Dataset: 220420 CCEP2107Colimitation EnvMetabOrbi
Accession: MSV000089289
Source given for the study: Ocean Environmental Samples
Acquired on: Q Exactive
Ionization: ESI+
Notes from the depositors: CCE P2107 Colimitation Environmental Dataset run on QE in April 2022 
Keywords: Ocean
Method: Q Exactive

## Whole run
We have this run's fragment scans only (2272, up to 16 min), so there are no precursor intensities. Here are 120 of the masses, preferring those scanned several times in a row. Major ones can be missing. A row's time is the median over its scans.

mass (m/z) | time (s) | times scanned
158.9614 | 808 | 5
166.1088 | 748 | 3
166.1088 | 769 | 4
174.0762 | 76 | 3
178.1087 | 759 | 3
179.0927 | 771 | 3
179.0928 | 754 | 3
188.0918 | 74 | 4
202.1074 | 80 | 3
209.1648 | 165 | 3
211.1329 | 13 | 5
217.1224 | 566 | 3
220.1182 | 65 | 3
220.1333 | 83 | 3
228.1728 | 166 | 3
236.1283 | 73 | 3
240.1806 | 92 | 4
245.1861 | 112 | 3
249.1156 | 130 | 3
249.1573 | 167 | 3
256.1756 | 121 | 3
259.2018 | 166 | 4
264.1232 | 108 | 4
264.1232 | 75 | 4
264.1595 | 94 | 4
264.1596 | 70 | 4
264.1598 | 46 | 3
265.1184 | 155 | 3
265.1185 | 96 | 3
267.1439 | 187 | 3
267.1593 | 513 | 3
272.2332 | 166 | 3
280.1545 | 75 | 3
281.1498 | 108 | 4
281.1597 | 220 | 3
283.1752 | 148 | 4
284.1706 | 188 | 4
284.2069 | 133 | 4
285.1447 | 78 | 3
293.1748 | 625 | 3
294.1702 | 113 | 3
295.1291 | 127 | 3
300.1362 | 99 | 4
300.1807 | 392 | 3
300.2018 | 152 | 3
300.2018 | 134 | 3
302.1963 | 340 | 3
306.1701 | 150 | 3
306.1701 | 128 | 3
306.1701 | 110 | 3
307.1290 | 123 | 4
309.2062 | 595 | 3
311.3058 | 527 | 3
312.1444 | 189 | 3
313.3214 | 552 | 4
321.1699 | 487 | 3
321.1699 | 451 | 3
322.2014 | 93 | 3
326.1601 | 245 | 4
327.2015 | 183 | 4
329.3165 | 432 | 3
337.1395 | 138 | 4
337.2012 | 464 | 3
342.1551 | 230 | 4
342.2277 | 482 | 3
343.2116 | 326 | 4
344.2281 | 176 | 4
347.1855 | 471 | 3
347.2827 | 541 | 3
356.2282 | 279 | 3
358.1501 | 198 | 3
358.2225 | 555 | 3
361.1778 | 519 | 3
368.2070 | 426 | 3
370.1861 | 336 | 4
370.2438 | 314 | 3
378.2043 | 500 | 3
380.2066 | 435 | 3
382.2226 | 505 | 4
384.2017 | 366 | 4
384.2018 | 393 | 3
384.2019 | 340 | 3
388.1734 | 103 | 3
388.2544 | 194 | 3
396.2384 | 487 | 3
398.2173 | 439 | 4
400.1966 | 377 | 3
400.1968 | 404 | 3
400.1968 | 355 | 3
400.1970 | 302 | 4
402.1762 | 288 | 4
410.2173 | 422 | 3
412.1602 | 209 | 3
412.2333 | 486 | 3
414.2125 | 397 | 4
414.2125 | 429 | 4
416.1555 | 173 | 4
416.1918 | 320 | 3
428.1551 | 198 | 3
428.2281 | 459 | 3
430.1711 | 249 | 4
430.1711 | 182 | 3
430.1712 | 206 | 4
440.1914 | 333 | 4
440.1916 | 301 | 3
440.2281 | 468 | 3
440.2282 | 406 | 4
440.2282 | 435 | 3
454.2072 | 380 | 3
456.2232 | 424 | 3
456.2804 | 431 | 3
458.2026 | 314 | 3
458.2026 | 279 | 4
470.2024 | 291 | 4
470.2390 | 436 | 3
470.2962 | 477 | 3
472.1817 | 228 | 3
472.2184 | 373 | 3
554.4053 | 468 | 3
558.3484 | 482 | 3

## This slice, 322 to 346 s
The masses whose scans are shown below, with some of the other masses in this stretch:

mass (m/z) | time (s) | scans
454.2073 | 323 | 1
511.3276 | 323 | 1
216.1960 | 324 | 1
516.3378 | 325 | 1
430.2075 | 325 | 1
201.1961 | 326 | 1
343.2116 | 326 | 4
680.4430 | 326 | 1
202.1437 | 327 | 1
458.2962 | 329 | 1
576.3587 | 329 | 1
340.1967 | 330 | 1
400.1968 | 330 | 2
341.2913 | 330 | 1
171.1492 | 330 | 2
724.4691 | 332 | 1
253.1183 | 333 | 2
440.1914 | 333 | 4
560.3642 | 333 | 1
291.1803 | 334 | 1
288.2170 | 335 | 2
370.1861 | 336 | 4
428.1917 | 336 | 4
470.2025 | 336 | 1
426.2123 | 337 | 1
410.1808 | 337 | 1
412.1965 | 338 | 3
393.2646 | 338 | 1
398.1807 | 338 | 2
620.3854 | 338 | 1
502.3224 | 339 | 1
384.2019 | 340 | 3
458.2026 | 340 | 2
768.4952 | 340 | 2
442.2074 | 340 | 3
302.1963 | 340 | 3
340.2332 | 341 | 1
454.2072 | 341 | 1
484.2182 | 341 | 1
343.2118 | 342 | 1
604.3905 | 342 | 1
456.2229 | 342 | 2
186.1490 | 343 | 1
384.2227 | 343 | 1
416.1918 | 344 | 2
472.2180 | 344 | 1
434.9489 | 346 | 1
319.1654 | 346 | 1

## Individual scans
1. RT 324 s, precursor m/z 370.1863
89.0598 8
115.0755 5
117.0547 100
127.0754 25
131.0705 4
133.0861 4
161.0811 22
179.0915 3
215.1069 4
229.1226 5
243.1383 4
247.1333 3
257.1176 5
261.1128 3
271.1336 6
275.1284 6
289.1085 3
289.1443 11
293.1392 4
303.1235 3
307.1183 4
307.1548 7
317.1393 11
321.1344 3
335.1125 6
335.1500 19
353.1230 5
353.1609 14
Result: Likely formula C18H24O7 ([M+NH4]+, ion C18H28NO7+).
Annotated peaks:
- 335.1500 C18H23O6+ loss of H2O + NH3
- 317.1393 C18H21O5+ loss of 2 H2O + NH3
- 307.1548 C17H23O5+ loss of CH5NO2
- 307.1183 C16H19O6+
- 289.1443 C17H21O4+
- 275.1284 C16H19O4+
- 271.1336 C17H19O3+
- 257.1176 C16H17O3+
- 243.1383 C16H19O2+
- 229.1226 C15H17O2+
- 161.0811 C7H13O4+
- 133.0861 C6H13O3+
- 131.0705 C6H11O3+
- 127.0754 C7H11O2+
- 117.0547 C5H9O3+
- 115.0755 C6H11O2+
- 89.0598 C4H9O2+

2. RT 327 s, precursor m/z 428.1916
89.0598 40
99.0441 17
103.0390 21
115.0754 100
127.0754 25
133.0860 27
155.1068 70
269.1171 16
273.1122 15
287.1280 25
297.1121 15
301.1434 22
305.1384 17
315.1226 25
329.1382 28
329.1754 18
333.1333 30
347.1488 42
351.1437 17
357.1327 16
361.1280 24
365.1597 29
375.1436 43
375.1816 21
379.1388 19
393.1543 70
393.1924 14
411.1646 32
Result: Likely formula C20H26O9 ([M+NH4]+, ion C20H30NO9+).
Annotated peaks:
- 411.1646 C20H27O9+ loss of NH3
- 393.1543 C20H25O8+ loss of H2O + NH3
- 379.1388 C19H23O8+
- 375.1436 C20H23O7+ loss of 2 H2O + NH3
- 365.1597 C19H25O7+ loss of CH5NO2
- 361.1280 C19H21O7+
- 357.1327 C20H21O6+
- 351.1437 C18H23O7+ loss of C2H7NO2
- 347.1488 C19H23O6+
- 333.1333 C18H21O6+
- 329.1382 C19H21O5+
- 315.1226 C18H19O5+
- 305.1384 C17H21O5+ loss of C3H9NO4
- 301.1434 C18H21O4+
- 297.1121 C18H17O4+
- 287.1280 C17H19O4+
- 269.1171 C17H17O3+
- 155.1068 C9H15O2+
- 133.0860 C6H13O3+
- 127.0754 C7H11O2+
- 115.0754 C6H11O2+
- 103.0390 C4H7O3+
- 99.0441 C5H7O2+
- 89.0598 C4H9O2+

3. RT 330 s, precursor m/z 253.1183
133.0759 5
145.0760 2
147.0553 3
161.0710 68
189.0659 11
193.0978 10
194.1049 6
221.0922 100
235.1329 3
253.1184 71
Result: Likely formula C12H16N2O4 ([M+H]+, ion C12H17N2O4+).
Annotated peaks:
- 253.1184 C12H17N2O4+ (precursor)
- 221.0922 C11H13N2O3+ loss of CH4O
- 193.0978 C10H13N2O2+ loss of C2H4O2
- 189.0659 C10H9N2O2+
- 161.0710 C9H9N2O+ loss of C3H8O3
- 133.0759 C8H9N2+ loss of C4H8O4
Structure candidates for C12H16N2O4 [M+H]+, most likely first:
- methyl 3-[5-(3-methoxy-3-oxopropyl)pyrazin-2-yl]propanoate, COC(=O)CCc1cnc(CCC(=O)OC)cn1: 11%
- not listed: 89%

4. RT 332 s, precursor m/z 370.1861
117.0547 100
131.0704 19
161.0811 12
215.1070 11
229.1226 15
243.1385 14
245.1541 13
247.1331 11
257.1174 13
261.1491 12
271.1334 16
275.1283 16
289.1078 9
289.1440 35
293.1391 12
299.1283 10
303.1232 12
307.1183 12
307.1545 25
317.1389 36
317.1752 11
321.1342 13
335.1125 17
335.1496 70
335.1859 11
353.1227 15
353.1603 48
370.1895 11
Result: Likely formula C18H24O7 ([M+NH4]+, ion C18H28NO7+).
Annotated peaks:
- 370.1895 C18H28NO7+ (precursor)
- 353.1603 C18H25O7+ loss of NH3
- 335.1496 C18H23O6+ loss of H2O + NH3
- 321.1342 C17H21O6+
- 317.1389 C18H21O5+ loss of 2 H2O + NH3
- 307.1545 C17H23O5+ loss of CH5NO2
- 307.1183 C16H19O6+
- 303.1232 C17H19O5+
- 299.1283 C18H19O4+
- 293.1391 C16H21O5+ loss of C2H7NO2
- 289.1440 C17H21O4+
- 289.1078 C16H17O5+
- 275.1283 C16H19O4+
- 271.1334 C17H19O3+
- 261.1491 C16H21O3+ loss of C2H7NO4
- 257.1174 C16H17O3+
- 247.1331 C15H19O3+ loss of C3H9NO4
- 245.1541 C16H21O2+ loss of C2H7NO5
- 243.1385 C16H19O2+
- 229.1226 C15H17O2+
- 161.0811 C7H13O4+
- 131.0704 C6H11O3+
- 117.0547 C5H9O3+

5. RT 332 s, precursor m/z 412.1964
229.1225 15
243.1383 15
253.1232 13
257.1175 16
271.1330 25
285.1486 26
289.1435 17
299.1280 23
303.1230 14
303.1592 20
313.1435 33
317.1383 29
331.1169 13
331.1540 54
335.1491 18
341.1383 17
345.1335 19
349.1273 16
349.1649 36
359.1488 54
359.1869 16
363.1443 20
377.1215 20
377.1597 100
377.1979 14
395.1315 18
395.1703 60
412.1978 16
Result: Likely formula C20H26O8 ([M+NH4]+, ion C20H30NO8+).
Annotated peaks:
- 412.1978 C20H30NO8+ (precursor)
- 395.1703 C20H27O8+ loss of NH3
- 377.1597 C20H25O7+ loss of H2O + NH3
- 363.1443 C19H23O7+
- 359.1488 C20H23O6+ loss of 2 H2O + NH3
- 349.1649 C19H25O6+ loss of CH5NO2
- 345.1335 C19H21O6+
- 341.1383 C20H21O5+
- 335.1491 C18H23O6+ loss of C2H7NO2
- 331.1540 C19H23O5+
- 317.1383 C18H21O5+
- 313.1435 C19H21O4+
- 303.1592 C18H23O4+ loss of C2H7NO4
- 303.1230 C17H19O5+
- 299.1280 C18H19O4+
- 289.1435 C17H21O4+ loss of C3H9NO4
- 285.1486 C18H21O3+
- 271.1330 C17H19O3+
- 253.1232 C17H17O2+
- 243.1383 C16H19O2+ loss of C4H11NO6
- 229.1225 C15H17O2+ loss of C5H13NO6

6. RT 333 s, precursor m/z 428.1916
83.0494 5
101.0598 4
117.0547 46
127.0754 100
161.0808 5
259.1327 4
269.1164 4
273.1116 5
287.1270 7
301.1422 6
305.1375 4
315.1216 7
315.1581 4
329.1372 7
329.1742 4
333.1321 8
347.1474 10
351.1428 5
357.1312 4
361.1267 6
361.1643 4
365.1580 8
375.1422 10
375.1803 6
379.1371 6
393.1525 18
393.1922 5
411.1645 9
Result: Likely formula C20H26O9 ([M+NH4]+, ion C20H30NO9+).
Annotated peaks:
- 411.1645 C20H27O9+ loss of NH3
- 161.0808 C7H13O4+
- 127.0754 C7H11O2+
- 117.0547 C5H9O3+
- 101.0598 C5H9O2+
- 83.0494 C5H7O+

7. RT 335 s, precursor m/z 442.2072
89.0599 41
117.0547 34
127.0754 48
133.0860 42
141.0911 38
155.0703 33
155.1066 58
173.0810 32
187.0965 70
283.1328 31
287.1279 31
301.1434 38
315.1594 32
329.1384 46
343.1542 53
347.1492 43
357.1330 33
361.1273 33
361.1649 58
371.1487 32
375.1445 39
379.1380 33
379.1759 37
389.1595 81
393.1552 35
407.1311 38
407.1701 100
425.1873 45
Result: Likely formula C21H28O9 ([M+NH4]+, ion C21H32NO9+).
Annotated peaks:
- 407.1701 C21H27O8+ loss of H2O + NH3
- 393.1552 C20H25O8+
- 389.1595 C21H25O7+ loss of 2 H2O + NH3
- 379.1759 C20H27O7+ loss of CH5NO2
- 379.1380 C19H23O8+
- 375.1445 C20H23O7+
- 371.1487 C21H23O6+
- 361.1649 C20H25O6+
- 357.1330 C20H21O6+
- 347.1492 C19H23O6+
- 343.1542 C20H23O5+
- 329.1384 C19H21O5+
- 315.1594 C19H23O4+
- 301.1434 C18H21O4+
- 283.1328 C18H19O3+
- 187.0965 C9H15O4+
- 173.0810 C8H13O4+
- 155.1066 C9H15O2+
- 155.0703 C8H11O3+
- 141.0911 C8H13O2+
- 133.0860 C6H13O3+
- 127.0754 C7H11O2+
- 117.0547 C5H9O3+
- 89.0599 C4H9O2+

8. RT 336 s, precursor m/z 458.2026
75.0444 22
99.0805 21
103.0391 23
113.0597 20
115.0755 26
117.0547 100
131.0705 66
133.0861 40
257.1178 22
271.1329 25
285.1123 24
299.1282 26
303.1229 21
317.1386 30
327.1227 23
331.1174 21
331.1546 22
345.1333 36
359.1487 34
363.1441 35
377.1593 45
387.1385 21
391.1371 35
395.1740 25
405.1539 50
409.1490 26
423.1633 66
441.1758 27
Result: Likely formula C21H28O10 ([M+NH4]+, ion C21H32NO10+).
Annotated peaks:
- 441.1758 C21H29O10+ loss of NH3
- 409.1490 C20H25O9+
- 405.1539 C21H25O8+ loss of 2 H2O + NH3
- 377.1593 C20H25O7+
- 363.1441 C19H23O7+
- 359.1487 C20H23O6+
- 345.1333 C19H21O6+
- 331.1546 C19H23O5+
- 331.1174 C18H19O6+
- 327.1227 C19H19O5+
- 317.1386 C18H21O5+
- 299.1282 C18H19O4+
- 133.0861 C6H13O3+
- 131.0705 C6H11O3+
- 117.0547 C5H9O3+
- 115.0755 C6H11O2+
- 113.0597 C6H9O2+
- 103.0391 C4H7O3+
- 99.0805 C6H11O+
- 75.0444 C3H7O2+

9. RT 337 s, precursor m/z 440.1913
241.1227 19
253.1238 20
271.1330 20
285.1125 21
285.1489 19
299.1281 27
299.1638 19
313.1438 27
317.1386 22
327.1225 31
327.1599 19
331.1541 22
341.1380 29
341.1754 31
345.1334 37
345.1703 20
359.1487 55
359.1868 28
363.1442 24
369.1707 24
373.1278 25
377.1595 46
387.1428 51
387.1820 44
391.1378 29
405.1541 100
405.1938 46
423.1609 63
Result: Likely formula C21H26O9 ([M+NH4]+, ion C21H30NO9+).
Annotated peaks:
- 405.1541 C21H25O8+ loss of H2O + NH3
- 377.1595 C20H25O7+ loss of CH5NO2
- 373.1278 C20H21O7+
- 363.1442 C19H23O7+ loss of C2H7NO2
- 359.1487 C20H23O6+
- 345.1703 C20H25O5+ loss of CH5NO4
- 345.1334 C19H21O6+
- 341.1380 C20H21O5+
- 331.1541 C19H23O5+ loss of C2H7NO4
- 327.1599 C20H23O4+
- 327.1225 C19H19O5+
- 317.1386 C18H21O5+ loss of C3H9NO4
- 313.1438 C19H21O4+
- 299.1638 C19H23O3+ loss of C2H7NO6
- 299.1281 C18H19O4+
- 285.1489 C18H21O3+ loss of C3H9NO6
- 271.1330 C17H19O3+ loss of C4H11NO6
- 241.1227 C16H17O2+ loss of C5H13NO7

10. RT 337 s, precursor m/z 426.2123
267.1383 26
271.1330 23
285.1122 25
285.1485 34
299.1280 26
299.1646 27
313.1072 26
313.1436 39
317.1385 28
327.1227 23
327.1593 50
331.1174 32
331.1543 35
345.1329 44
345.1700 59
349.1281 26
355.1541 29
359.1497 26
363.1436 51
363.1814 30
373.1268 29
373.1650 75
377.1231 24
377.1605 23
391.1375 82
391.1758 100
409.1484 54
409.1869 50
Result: Likely formula C21H28O8 ([M+NH4]+, ion C21H32NO8+).
Annotated peaks:
- 409.1869 C21H29O8+ loss of NH3
- 391.1758 C21H27O7+ loss of H2O + NH3
- 377.1605 C20H25O7+
- 373.1650 C21H25O6+ loss of 2 H2O + NH3
- 363.1814 C20H27O6+ loss of CH5NO2
- 363.1436 C19H23O7+
- 359.1497 C20H23O6+
- 355.1541 C21H23O5+
- 349.1281 C18H21O7+
- 345.1700 C20H25O5+
- 345.1329 C19H21O6+
- 331.1543 C19H23O5+
- 331.1174 C18H19O6+
- 327.1593 C20H23O4+
- 327.1227 C19H19O5+
- 317.1385 C18H21O5+
- 313.1436 C19H21O4+
- 313.1072 C18H17O5+
- 299.1646 C19H23O3+
- 299.1280 C18H19O4+
- 285.1485 C18H21O3+
- 267.1383 C18H19O2+

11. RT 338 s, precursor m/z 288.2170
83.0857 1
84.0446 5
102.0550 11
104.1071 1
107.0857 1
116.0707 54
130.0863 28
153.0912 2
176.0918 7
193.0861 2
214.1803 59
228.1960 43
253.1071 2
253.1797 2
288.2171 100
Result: Composition C15H30NO4+; not identified further.
Annotated peaks:
- 288.2171 C15H30NO4+ (precursor)
- 228.1960 C13H26NO2+ loss of C2H4O2
- 214.1803 C12H24NO2+ loss of C3H6O2
- 176.0918 C7H14NO4+ loss of C8H16
- 130.0863 C6H12NO2+ loss of C9H18O2
- 116.0707 C5H10NO2+ loss of C10H20O2
- 102.0550 C4H8NO2+ loss of C11H22O2
- 84.0446 C4H6NO+

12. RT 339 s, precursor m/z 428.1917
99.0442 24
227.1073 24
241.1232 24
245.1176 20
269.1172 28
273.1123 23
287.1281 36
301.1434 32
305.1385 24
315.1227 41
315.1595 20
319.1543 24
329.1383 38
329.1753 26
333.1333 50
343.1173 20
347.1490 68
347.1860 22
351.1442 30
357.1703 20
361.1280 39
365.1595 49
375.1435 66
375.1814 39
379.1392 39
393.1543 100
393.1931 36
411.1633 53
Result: Likely formula C20H26O9 ([M+NH4]+, ion C20H30NO9+).
Annotated peaks:
- 393.1543 C20H25O8+ loss of H2O + NH3
- 379.1392 C19H23O8+
- 375.1435 C20H23O7+ loss of 2 H2O + NH3
- 365.1595 C19H25O7+ loss of CH5NO2
- 361.1280 C19H21O7+
- 351.1442 C18H23O7+ loss of C2H7NO2
- 347.1490 C19H23O6+
- 343.1173 C19H19O6+
- 333.1333 C18H21O6+
- 329.1383 C19H21O5+
- 319.1543 C18H23O5+ loss of C2H7NO4
- 315.1595 C19H23O4+
- 315.1227 C18H19O5+
- 305.1385 C17H21O5+ loss of C3H9NO4
- 301.1434 C18H21O4+
- 287.1281 C17H19O4+
- 269.1172 C17H17O3+
- 245.1176 C15H17O3+ loss of C5H13NO6
- 227.1073 C15H15O2+
- 99.0442 C5H7O2+

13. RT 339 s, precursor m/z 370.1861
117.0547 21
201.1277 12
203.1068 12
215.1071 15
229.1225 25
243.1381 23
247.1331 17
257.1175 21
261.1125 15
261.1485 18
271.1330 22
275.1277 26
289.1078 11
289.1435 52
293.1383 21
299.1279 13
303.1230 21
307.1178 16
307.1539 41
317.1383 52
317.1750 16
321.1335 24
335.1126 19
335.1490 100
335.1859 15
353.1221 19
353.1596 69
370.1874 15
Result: Likely formula C18H24O7 ([M+NH4]+, ion C18H28NO7+).
Annotated peaks:
- 370.1874 C18H28NO7+ (precursor)
- 353.1596 C18H25O7+ loss of NH3
- 335.1490 C18H23O6+ loss of H2O + NH3
- 321.1335 C17H21O6+
- 317.1383 C18H21O5+ loss of 2 H2O + NH3
- 307.1539 C17H23O5+ loss of CH5NO2
- 307.1178 C16H19O6+
- 303.1230 C17H19O5+
- 299.1279 C18H19O4+
- 293.1383 C16H21O5+ loss of C2H7NO2
- 289.1435 C17H21O4+
- 289.1078 C16H17O5+
- 275.1277 C16H19O4+
- 271.1330 C17H19O3+
- 261.1485 C16H21O3+ loss of C2H7NO4
- 261.1125 C15H17O4+
- 257.1175 C16H17O3+
- 247.1331 C15H19O3+ loss of C3H9NO4
- 243.1381 C16H19O2+
- 229.1225 C15H17O2+
- 203.1068 C13H15O2+ loss of C5H13NO5
- 201.1277 C14H17O+ loss of C4H11NO6
- 117.0547 C5H9O3+

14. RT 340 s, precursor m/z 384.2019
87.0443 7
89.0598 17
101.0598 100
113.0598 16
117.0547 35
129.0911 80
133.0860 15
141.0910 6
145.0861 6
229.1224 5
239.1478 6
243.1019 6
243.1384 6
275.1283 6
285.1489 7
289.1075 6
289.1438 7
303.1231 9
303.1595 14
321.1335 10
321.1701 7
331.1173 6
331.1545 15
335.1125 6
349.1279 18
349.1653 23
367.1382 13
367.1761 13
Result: Likely formula C19H26O7 ([M+NH4]+, ion C19H30NO7+).
Annotated peaks:
- 367.1761 C19H27O7+ loss of NH3
- 349.1653 C19H25O6+ loss of H2O + NH3
- 331.1545 C19H23O5+ loss of 2 H2O + NH3
- 321.1701 C18H25O5+ loss of CH5NO2
- 321.1335 C17H21O6+
- 303.1595 C18H23O4+
- 303.1231 C17H19O5+
- 289.1438 C17H21O4+
- 289.1075 C16H17O5+
- 285.1489 C18H21O3+
- 275.1283 C16H19O4+
- 243.1384 C16H19O2+
- 145.0861 C7H13O3+
- 141.0910 C8H13O2+
- 133.0860 C6H13O3+
- 129.0911 C7H13O2+
- 117.0547 C5H9O3+
- 113.0598 C6H9O2+
- 101.0598 C5H9O2+
- 89.0598 C4H9O2+
- 87.0443 C4H7O2+

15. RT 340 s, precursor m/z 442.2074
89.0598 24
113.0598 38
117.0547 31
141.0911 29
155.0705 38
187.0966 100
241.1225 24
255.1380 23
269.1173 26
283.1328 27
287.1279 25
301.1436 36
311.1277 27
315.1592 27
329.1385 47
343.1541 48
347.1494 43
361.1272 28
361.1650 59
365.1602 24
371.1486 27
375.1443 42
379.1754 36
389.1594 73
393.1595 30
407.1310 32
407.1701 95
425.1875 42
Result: Likely formula C21H28O9 ([M+NH4]+, ion C21H32NO9+).
Annotated peaks:
- 407.1701 C21H27O8+ loss of H2O + NH3
- 389.1594 C21H25O7+ loss of 2 H2O + NH3
- 379.1754 C20H27O7+ loss of CH5NO2
- 375.1443 C20H23O7+
- 371.1486 C21H23O6+
- 365.1602 C19H25O7+ loss of C2H7NO2
- 361.1650 C20H25O6+
- 347.1494 C19H23O6+
- 343.1541 C20H23O5+
- 329.1385 C19H21O5+
- 315.1592 C19H23O4+
- 311.1277 C19H19O4+
- 301.1436 C18H21O4+
- 283.1328 C18H19O3+
- 241.1225 C16H17O2+
- 187.0966 C9H15O4+
- 155.0705 C8H11O3+
- 141.0911 C8H13O2+
- 117.0547 C5H9O3+
- 113.0598 C6H9O2+
- 89.0598 C4H9O2+

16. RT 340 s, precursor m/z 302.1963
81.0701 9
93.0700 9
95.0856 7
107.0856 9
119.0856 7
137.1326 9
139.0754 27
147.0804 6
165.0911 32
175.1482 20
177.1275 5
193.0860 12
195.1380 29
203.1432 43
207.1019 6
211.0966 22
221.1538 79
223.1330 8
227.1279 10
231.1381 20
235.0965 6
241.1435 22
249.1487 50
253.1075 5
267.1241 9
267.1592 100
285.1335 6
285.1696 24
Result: Likely formula C15H24O5 ([M+NH4]+, ion C15H28NO5+).
Annotated peaks:
- 285.1696 C15H25O5+ loss of NH3
- 267.1592 C15H23O4+ loss of H2O + NH3
- 249.1487 C15H21O3+ loss of 2 H2O + NH3
- 241.1435 C13H21O4+ loss of C2H7NO
- 231.1381 C15H19O2+
- 227.1279 C12H19O4+ loss of C3H9NO
- 223.1330 C13H19O3+
- 221.1538 C14H21O2+
- 207.1019 C12H15O3+
- 203.1432 C14H19O+
- 195.1380 C12H19O2+ loss of C3H9NO3
- 177.1275 C12H17O+
- 175.1482 C13H19+
- 165.0911 C10H13O2+
- 147.0804 C10H11O+
- 139.0754 C8H11O2+ loss of C7H17NO3
- 137.1326 C10H17+ loss of C5H11NO5
- 119.0856 C9H11+
- 107.0856 C8H11+ loss of C7H17NO5
- 95.0856 C7H11+
- 93.0700 C7H9+
- 81.0701 C6H9+

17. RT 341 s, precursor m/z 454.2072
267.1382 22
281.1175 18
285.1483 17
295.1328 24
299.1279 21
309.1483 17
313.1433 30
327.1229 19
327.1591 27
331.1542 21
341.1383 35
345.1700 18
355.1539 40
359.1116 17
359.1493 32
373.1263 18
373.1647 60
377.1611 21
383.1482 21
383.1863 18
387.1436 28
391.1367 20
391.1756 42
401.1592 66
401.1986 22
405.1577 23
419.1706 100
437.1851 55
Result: Likely formula C22H28O9 ([M+NH4]+, ion C22H32NO9+).
Annotated peaks:
- 419.1706 C22H27O8+ loss of H2O + NH3
- 401.1592 C22H25O7+ loss of 2 H2O + NH3
- 391.1756 C21H27O7+ loss of CH5NO2
- 387.1436 C21H23O7+
- 383.1482 C22H23O6+
- 373.1647 C21H25O6+
- 359.1493 C20H23O6+
- 355.1539 C21H23O5+
- 345.1700 C20H25O5+ loss of C2H7NO4
- 341.1383 C20H21O5+
- 331.1542 C19H23O5+ loss of C3H9NO4
- 327.1591 C20H23O4+
- 327.1229 C19H19O5+
- 313.1433 C19H21O4+
- 309.1483 C20H21O3+
- 295.1328 C19H19O3+
- 285.1483 C18H21O3+ loss of C4H11NO6

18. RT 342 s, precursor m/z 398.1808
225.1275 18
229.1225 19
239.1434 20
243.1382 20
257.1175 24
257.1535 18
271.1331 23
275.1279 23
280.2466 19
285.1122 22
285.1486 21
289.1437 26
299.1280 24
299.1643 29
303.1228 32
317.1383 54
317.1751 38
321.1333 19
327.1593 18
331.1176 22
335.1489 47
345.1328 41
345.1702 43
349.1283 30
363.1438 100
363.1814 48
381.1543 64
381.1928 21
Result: Likely formula C19H24O8 ([M+NH4]+, ion C19H28NO8+).
Annotated peaks:
- 381.1543 C19H25O8+ loss of NH3
- 363.1438 C19H23O7+ loss of H2O + NH3
- 349.1283 C18H21O7+
- 345.1328 C19H21O6+ loss of 2 H2O + NH3
- 335.1489 C18H23O6+ loss of CH5NO2
- 331.1176 C18H19O6+
- 321.1333 C17H21O6+ loss of C2H7NO2
- 317.1383 C18H21O5+
- 303.1228 C17H19O5+
- 299.1280 C18H19O4+
- 289.1437 C17H21O4+ loss of C2H7NO4
- 285.1486 C18H21O3+
- 285.1122 C17H17O4+
- 275.1279 C16H19O4+ loss of C3H9NO4
- 271.1331 C17H19O3+
- 257.1535 C17H21O2+ loss of C2H7NO6
- 257.1175 C16H17O3+
- 243.1382 C16H19O2+ loss of C3H9NO6
- 239.1434 C17H19O+
- 229.1225 C15H17O2+ loss of C4H11NO6
- 225.1275 C16H17O+

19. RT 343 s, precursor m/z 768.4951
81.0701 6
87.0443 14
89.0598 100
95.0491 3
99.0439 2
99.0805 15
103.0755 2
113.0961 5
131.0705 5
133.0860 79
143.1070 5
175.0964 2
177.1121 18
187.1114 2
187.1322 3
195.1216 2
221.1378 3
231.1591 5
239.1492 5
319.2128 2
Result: Likely formula C34H70O17 ([M+NH4]+, ion C34H74NO17+).
Annotated peaks:
- 239.1492 C10H23O6+
- 231.1591 C12H23O4+
- 177.1121 C8H17O4+
- 143.1070 C8H15O2+
- 133.0860 C6H13O3+
- 131.0705 C6H11O3+
- 113.0961 C7H13O+
- 99.0805 C6H11O+
- 89.0598 C4H9O2+
- 87.0443 C4H7O2+
- 81.0701 C6H9+
Structure candidates for C34H70O17 [M+NH4]+, most likely first:
- CCC(CO)(COCCOCCOCCOCCOCCOCCOCCO)COCCOCCOCCOCCOCCOCCOCCO (in silico): 7%
- CCC(COCCOCCOCCOCCO)(COCCOCCOCCOCCOCCO)COCCOCCOCCOCCOCCO (in silico): 4%
- not listed: 89%

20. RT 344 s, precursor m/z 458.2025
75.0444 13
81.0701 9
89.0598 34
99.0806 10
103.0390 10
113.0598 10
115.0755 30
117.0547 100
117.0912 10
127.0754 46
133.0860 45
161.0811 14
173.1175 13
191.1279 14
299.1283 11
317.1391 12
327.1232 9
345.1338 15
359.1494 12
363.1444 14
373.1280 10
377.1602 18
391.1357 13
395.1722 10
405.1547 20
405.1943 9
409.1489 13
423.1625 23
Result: Likely formula C21H28O10 ([M+NH4]+, ion C21H32NO10+).
Annotated peaks:
- 409.1489 C20H25O9+
- 405.1547 C21H25O8+ loss of 2 H2O + NH3
- 377.1602 C20H25O7+
- 373.1280 C20H21O7+
- 363.1444 C19H23O7+
- 359.1494 C20H23O6+
- 345.1338 C19H21O6+
- 327.1232 C19H19O5+
- 317.1391 C18H21O5+
- 299.1283 C18H19O4+
- 191.1279 C9H19O4+
- 173.1175 C9H17O3+
- 161.0811 C7H13O4+
- 133.0860 C6H13O3+
- 127.0754 C7H11O2+
- 117.0912 C6H13O2+
- 117.0547 C5H9O3+
- 115.0755 C6H11O2+
- 113.0598 C6H9O2+
- 103.0390 C4H7O3+
- 99.0806 C6H11O+
- 89.0598 C4H9O2+
- 81.0701 C6H9+
- 75.0444 C3H7O2+

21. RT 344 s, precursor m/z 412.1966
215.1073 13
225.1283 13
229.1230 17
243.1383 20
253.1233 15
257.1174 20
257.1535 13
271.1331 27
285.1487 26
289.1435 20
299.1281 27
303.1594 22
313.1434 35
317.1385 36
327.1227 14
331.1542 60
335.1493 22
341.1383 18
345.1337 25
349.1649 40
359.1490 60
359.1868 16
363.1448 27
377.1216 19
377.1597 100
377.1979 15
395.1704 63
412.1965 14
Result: Likely formula C20H26O8 ([M+NH4]+, ion C20H30NO8+).
Annotated peaks:
- 412.1965 C20H30NO8+ (precursor)
- 395.1704 C20H27O8+ loss of NH3
- 377.1597 C20H25O7+ loss of H2O + NH3
- 363.1448 C19H23O7+
- 359.1490 C20H23O6+ loss of 2 H2O + NH3
- 349.1649 C19H25O6+ loss of CH5NO2
- 345.1337 C19H21O6+
- 341.1383 C20H21O5+
- 335.1493 C18H23O6+ loss of C2H7NO2
- 331.1542 C19H23O5+
- 327.1227 C19H19O5+
- 317.1385 C18H21O5+
- 313.1434 C19H21O4+
- 303.1594 C18H23O4+ loss of C2H7NO4
- 299.1281 C18H19O4+
- 289.1435 C17H21O4+ loss of C3H9NO4
- 285.1487 C18H21O3+
- 271.1331 C17H19O3+
- 257.1535 C17H21O2+ loss of C3H9NO6
- 253.1233 C17H17O2+
- 243.1383 C16H19O2+ loss of C4H11NO6
- 229.1230 C15H17O2+ loss of C5H13NO6
- 225.1283 C16H17O+
- 215.1073 C14H15O2+ loss of C6H15NO6

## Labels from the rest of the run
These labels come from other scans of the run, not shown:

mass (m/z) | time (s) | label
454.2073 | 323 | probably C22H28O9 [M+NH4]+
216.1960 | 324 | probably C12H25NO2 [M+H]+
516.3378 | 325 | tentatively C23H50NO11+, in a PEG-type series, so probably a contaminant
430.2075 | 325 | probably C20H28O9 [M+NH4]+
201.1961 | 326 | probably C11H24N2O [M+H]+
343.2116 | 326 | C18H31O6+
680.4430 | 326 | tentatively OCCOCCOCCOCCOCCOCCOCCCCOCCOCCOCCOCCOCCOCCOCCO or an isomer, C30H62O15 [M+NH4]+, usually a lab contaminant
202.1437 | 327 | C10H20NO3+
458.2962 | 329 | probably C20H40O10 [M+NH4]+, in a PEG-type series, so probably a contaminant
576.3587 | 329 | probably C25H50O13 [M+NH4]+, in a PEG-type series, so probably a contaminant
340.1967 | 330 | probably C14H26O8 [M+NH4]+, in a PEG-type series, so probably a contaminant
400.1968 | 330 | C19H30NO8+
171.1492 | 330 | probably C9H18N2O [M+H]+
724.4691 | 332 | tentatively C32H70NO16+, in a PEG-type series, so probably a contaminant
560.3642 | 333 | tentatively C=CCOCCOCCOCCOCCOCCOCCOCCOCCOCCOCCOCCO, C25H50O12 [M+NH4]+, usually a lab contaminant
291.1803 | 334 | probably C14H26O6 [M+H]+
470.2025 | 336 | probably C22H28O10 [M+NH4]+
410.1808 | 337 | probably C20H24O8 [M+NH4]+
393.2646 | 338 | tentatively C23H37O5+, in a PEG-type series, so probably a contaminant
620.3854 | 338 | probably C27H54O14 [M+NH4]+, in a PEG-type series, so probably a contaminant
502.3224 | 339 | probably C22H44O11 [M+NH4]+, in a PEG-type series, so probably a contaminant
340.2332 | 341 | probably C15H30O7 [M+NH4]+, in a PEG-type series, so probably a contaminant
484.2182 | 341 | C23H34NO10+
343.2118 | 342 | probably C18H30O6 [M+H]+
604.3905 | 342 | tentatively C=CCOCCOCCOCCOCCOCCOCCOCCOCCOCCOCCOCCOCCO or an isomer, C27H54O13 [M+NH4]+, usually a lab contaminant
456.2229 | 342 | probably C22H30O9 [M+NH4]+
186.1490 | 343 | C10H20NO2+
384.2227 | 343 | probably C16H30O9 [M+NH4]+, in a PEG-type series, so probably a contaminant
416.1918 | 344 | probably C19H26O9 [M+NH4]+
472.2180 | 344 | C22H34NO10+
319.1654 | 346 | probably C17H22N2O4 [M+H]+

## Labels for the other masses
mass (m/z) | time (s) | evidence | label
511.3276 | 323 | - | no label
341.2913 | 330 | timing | probably [2M+H]+ of the molecule that gives 171.1492 (C9H18N2O)
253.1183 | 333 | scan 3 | probably C12H16N2O4 [M+H]+
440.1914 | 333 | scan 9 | probably C21H26O9 [M+NH4]+
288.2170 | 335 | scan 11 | C15H30NO4+
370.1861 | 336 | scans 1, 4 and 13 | probably C18H24O7 [M+NH4]+
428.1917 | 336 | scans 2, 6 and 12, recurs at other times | probably C20H26O9 [M+NH4]+ (perhaps background, or a peak's tail)
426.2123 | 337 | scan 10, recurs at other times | probably C21H28O8 [M+NH4]+ (perhaps background, or a peak's tail)
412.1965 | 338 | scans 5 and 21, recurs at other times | probably C20H26O8 [M+NH4]+ (perhaps background, or a peak's tail)
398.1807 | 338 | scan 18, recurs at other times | probably C19H24O8 [M+NH4]+ (perhaps background, or a peak's tail)
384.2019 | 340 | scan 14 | probably C19H26O7 [M+NH4]+
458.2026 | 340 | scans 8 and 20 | probably C21H28O10 [M+NH4]+
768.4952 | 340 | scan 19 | probably C34H70O17 [M+NH4]+, in a PEG-type series, so probably a contaminant
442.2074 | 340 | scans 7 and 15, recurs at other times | probably C21H28O9 [M+NH4]+ (perhaps background, or a peak's tail)
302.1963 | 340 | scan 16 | probably C15H24O5 [M+NH4]+
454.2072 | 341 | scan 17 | probably C22H28O9 [M+NH4]+
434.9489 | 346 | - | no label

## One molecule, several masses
- At 330 s, 2 masses probably come from one molecule, C9H18N2O: 171.1492 [M+H]+ and 341.2913 [2M+H]+.